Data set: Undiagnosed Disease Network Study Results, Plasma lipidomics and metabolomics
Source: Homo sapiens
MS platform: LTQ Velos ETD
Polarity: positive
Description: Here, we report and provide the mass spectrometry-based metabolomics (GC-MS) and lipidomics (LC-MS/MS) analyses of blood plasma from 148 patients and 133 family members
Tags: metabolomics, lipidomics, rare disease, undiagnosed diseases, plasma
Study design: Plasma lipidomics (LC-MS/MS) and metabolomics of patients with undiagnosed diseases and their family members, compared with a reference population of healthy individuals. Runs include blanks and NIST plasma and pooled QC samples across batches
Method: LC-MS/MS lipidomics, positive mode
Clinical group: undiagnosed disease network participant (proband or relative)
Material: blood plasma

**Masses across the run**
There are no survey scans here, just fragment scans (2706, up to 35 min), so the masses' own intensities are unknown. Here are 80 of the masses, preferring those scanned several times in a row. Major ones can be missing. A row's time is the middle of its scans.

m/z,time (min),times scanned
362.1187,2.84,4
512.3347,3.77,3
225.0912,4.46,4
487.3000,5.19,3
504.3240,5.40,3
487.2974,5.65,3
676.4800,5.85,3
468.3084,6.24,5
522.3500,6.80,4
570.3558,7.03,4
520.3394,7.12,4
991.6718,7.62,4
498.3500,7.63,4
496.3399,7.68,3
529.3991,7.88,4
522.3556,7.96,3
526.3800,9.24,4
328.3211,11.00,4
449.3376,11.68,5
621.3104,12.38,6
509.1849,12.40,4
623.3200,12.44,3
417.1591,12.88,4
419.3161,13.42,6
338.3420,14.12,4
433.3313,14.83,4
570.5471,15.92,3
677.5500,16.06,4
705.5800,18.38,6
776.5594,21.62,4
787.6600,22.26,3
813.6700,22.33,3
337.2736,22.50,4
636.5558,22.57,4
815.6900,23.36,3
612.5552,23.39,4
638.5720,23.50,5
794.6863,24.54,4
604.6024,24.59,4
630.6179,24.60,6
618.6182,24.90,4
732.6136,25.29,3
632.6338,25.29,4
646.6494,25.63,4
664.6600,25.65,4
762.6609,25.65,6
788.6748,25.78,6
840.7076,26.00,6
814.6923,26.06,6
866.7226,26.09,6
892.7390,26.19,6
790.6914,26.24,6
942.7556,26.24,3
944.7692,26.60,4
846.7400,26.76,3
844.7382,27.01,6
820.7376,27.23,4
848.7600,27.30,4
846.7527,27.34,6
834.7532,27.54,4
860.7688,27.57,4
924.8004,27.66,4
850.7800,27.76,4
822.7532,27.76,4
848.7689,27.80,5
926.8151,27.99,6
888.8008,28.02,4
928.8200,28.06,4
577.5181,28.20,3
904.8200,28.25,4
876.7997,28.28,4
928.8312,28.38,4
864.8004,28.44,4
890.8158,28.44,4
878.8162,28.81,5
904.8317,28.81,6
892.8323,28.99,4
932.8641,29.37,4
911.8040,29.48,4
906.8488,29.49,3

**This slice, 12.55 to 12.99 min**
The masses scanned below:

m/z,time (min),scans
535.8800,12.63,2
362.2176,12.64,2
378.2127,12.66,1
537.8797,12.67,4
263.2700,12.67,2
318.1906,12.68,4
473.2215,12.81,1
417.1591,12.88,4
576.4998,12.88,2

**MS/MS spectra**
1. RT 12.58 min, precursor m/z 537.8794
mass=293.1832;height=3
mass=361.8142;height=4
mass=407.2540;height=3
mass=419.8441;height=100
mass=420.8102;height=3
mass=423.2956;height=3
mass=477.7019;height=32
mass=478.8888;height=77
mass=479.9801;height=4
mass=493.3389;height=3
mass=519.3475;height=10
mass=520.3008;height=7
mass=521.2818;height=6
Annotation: Reads as inorganic or metal-containing ion. A better scan would help confirm this.

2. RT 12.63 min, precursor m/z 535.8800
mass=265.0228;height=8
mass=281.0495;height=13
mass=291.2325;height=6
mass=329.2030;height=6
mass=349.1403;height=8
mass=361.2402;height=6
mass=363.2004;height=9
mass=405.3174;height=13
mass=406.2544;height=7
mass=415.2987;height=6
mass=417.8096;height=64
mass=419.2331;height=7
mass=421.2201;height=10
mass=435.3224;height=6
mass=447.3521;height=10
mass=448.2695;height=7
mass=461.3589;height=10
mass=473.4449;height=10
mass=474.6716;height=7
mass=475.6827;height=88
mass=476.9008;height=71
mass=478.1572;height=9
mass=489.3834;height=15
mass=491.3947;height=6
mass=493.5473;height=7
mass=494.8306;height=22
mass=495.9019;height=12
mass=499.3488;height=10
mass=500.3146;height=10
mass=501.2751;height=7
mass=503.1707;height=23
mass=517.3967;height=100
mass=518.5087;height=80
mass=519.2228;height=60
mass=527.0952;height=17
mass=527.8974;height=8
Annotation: Reads as inorganic or metal-containing ion. A better scan would help confirm this.

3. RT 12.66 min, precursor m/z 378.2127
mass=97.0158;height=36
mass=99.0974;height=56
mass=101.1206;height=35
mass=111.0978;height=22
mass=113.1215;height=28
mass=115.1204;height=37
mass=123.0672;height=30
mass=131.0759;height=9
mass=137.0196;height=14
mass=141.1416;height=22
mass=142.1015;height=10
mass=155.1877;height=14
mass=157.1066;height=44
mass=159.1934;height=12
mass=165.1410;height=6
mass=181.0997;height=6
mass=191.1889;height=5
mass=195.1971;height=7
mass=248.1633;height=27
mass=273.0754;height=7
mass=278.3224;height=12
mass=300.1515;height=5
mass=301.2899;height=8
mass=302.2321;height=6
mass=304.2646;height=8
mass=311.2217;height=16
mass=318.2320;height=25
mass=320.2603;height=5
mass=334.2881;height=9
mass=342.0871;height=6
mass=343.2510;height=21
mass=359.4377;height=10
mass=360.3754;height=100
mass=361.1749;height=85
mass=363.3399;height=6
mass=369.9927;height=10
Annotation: Ion formula probably C17H32NO8+. A better scan would help confirm this.

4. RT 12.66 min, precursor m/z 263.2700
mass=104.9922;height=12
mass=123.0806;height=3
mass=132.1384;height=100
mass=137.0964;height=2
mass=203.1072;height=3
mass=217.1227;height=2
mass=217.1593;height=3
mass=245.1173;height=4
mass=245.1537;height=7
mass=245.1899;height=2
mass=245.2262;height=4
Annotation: Ion formula probably C14H35N2O2+.
Assigned peaks: 132.1384 C7H18NO+

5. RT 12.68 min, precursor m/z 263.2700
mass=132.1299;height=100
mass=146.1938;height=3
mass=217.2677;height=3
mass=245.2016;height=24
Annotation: Ion formula probably C14H35N2O2+. A better scan would help confirm this. Some main peaks are unassigned, so the spectrum may be mixed.

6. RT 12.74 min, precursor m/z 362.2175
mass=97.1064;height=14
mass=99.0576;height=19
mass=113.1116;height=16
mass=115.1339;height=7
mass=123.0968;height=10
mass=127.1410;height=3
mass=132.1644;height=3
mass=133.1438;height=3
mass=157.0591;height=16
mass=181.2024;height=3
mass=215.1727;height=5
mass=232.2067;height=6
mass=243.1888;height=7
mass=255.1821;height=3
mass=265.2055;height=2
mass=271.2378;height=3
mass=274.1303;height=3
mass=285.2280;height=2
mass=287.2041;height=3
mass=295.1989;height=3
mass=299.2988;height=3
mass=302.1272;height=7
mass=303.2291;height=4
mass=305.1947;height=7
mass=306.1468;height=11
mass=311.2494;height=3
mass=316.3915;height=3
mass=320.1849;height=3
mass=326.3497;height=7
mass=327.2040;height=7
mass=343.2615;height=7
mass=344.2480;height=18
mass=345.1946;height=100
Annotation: Ion formula C17H32NO7+; adduct and structure open. A better scan would help confirm this.

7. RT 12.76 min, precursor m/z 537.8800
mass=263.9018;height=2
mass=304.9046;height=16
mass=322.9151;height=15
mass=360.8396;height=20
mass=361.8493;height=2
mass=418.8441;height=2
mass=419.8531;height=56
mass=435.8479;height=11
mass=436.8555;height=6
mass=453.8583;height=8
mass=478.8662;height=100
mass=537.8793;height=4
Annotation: Reads as inorganic or metal-containing ion.

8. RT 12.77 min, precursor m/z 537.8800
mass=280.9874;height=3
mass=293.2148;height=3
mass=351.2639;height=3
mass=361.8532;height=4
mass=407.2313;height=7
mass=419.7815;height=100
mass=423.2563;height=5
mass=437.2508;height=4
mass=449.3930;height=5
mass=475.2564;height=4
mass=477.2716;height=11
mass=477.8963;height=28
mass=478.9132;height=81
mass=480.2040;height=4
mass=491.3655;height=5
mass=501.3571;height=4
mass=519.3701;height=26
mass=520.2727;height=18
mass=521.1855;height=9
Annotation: Reads as inorganic or metal-containing ion. A better scan would help confirm this.

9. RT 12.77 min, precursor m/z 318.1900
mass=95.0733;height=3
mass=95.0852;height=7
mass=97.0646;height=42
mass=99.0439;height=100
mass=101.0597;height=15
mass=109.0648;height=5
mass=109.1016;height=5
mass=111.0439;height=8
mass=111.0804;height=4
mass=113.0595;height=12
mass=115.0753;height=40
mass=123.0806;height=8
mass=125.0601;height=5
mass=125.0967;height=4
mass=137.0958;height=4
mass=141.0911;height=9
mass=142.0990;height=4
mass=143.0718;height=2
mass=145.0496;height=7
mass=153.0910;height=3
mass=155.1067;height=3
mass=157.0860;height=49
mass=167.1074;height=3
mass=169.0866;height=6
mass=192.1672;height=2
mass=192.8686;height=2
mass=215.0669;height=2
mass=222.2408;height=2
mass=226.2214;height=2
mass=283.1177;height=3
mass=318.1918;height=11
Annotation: Likely formula C15H24O6 ([M+NH4]+, ion C15H28NO6+).
Ranked candidates for C15H24O6 [M+NH4]+: CC=COC1C(C2COC(C)(C)O2)OC2OC(C)(C)OC21: 11%; something else: 89%
Assigned peaks: 318.1918 precursor; 169.0866 C9H13O3+; 157.0860 C8H13O3+; 145.0496 C6H9O4+; 141.0911 C8H13O2+; 137.0958 C9H13O+; 125.0967 C8H13O+; 125.0601 C7H9O2+; 123.0806 C8H11O+; 115.0753 C6H11O2+; 113.0595 C6H9O2+; 111.0439 C6H7O2+; 109.1016 C8H13+; 109.0648 C7H9O+; 101.0597 C5H9O2+; 99.0439 C5H7O2+; 97.0646 C6H9O+; 95.0852 C7H11+

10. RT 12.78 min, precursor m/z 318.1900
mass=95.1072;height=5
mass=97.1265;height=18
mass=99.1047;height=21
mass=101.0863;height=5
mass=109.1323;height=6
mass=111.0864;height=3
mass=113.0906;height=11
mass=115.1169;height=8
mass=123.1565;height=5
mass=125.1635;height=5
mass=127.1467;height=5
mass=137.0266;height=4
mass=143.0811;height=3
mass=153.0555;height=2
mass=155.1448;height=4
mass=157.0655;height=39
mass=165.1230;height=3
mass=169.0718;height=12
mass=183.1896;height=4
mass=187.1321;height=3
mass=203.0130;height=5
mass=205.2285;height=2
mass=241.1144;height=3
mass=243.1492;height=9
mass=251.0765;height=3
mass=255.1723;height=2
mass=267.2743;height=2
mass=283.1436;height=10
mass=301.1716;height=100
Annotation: Ion formula C15H28NO6+; adduct and structure open. A better scan would help confirm this.

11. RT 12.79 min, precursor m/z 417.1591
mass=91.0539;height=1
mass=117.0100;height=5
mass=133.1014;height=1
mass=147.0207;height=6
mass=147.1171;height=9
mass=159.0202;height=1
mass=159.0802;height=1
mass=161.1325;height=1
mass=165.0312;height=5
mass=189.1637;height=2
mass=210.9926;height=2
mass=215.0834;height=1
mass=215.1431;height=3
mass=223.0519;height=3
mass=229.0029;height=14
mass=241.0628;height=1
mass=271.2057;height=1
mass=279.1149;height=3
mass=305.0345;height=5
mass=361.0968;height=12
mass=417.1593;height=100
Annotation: Likely formula C19H30O6P2 ([M+H]+, ion C19H31O6P2+).
Ranked candidates for C19H30O6P2 [M+H]+: CC(C)(C)c1ccc(OP2OCC3(COP(O)OC3)CO2)c(C(C)(C)C)c1: 55%; something else: 45%
Assigned peaks: 417.1593 precursor; 361.0968 C15H23O6P2+ (C4H8 lost); 305.0345 C11H15O6P2+; 279.1149 C15H20O3P+; 229.0029 C5H11O6P2+; 223.0519 C11H12O3P+; 215.1431 C15H19O+; 215.0834 C10H16O3P+; 210.9926 C5H9O5P2+; 189.1637 C14H21+; 161.1325 C12H17+; 159.0802 C11H11O+; 159.0202 C6H8O3P+; 147.1171 C11H15+; 147.0207 C5H8O3P+; 133.1014 C10H13+

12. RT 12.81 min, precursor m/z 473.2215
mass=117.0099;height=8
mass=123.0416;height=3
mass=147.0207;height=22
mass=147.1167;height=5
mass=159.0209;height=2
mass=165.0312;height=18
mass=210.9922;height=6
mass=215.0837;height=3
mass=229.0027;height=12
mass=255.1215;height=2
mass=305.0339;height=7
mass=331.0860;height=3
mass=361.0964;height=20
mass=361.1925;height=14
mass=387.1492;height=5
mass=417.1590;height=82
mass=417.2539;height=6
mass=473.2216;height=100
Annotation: Mass differences fit C4H8 to 417.1590. Low-mass fragments fit 147.1167 C11H15+.

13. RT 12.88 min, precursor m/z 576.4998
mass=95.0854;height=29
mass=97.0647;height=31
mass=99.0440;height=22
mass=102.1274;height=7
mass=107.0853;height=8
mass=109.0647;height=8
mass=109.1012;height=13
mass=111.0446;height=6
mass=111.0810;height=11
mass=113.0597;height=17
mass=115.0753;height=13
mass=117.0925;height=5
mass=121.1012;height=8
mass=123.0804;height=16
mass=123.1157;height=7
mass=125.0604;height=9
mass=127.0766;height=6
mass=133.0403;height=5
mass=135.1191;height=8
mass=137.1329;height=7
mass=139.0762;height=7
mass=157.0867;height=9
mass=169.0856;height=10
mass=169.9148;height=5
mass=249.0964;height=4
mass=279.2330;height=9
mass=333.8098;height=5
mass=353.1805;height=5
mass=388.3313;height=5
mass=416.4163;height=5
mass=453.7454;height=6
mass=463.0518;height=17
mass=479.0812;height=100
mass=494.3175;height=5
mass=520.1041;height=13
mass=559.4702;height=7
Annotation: Ion formula probably C36H66NO4+. A better scan would help confirm this.
Assigned peaks: 559.4702 C36H63O4+ (NH3 lost); 279.2330 C18H31O2+; 169.0856 C9H13O3+; 157.0867 C8H13O3+; 139.0762 C8H11O2+; 137.1329 C10H17+; 125.0604 C7H9O2+; 123.0804 C8H11O+; 121.1012 C9H13+; 115.0753 C6H11O2+; 113.0597 C6H9O2+; 111.0810 C7H11O+; 111.0446 C6H7O2+; 109.1012 C8H13+; 109.0647 C7H9O+; 107.0853 C8H11+; 102.1274 C6H16N+; 99.0440 C5H7O2+; 97.0647 C6H9O+; 95.0854 C7H11+

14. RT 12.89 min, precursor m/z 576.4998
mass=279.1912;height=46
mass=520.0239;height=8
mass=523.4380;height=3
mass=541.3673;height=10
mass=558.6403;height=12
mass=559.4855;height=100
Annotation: Ion formula probably C36H66NO4+. A better scan would help confirm this. Some main peaks are unassigned, so the spectrum may be mixed.

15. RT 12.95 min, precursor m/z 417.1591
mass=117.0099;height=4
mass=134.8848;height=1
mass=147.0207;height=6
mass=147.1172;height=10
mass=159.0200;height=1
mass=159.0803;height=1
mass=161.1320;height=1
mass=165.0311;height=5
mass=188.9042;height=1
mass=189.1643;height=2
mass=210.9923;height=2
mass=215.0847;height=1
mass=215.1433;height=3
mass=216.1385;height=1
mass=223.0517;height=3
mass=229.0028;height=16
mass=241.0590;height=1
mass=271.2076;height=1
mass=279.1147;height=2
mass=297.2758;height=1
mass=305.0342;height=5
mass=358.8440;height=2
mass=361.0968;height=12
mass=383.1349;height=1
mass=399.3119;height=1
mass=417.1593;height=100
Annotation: Likely formula C19H30O6P2 ([M+H]+, ion C19H31O6P2+).
Ranked candidates for C19H30O6P2 [M+H]+: CC(C)(C)c1ccc(OP2OCC3(COP(O)OC3)CO2)c(C(C)(C)C)c1: 55%; something else: 45%
Assigned peaks: 417.1593 precursor; 361.0968 C15H23O6P2+ (C4H8 lost); 305.0342 C11H15O6P2+; 279.1147 C15H20O3P+; 229.0028 C5H11O6P2+; 223.0517 C11H12O3P+; 215.1433 C15H19O+; 215.0847 C17H11+; 210.9923 C5H9O5P2+; 189.1643 C14H21+; 161.1320 C12H17+; 159.0803 C11H11O+; 159.0200 C6H8O3P+; 147.1172 C11H15+; 147.0207 C5H8O3P+

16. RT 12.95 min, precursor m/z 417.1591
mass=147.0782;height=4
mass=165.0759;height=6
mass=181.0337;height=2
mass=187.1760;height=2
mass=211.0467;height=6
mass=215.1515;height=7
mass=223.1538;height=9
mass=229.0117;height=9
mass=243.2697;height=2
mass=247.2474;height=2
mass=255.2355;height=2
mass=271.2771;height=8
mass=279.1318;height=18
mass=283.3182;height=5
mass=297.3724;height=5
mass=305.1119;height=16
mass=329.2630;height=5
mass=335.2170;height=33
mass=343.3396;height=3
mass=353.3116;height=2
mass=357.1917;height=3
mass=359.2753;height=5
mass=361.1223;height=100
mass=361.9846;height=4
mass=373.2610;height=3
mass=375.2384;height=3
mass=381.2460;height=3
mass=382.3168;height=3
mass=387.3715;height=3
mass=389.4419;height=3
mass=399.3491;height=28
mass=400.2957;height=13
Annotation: Ion formula probably C19H31O6P2+. A better scan would help confirm this.

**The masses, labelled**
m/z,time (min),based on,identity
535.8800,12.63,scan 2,probably an inorganic or metal-containing ion
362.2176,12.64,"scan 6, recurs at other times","probably C17H32NO7+ (perhaps background, or a peak's tail)"
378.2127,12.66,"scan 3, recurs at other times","tentatively C17H32NO8+ (perhaps background, or a peak's tail)"
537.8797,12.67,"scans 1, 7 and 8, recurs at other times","probably an inorganic or metal-containing ion (perhaps background, or a peak's tail)"
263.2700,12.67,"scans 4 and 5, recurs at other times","tentatively C14H35N2O2+ (perhaps background, or a peak's tail)"
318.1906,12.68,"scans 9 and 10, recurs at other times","probably C15H24O6 [M+NH4]+ (perhaps background, or a peak's tail)"
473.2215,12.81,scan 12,no label
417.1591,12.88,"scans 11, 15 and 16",probably C19H30O6P2 [M+H]+
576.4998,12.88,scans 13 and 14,tentatively C36H66NO4+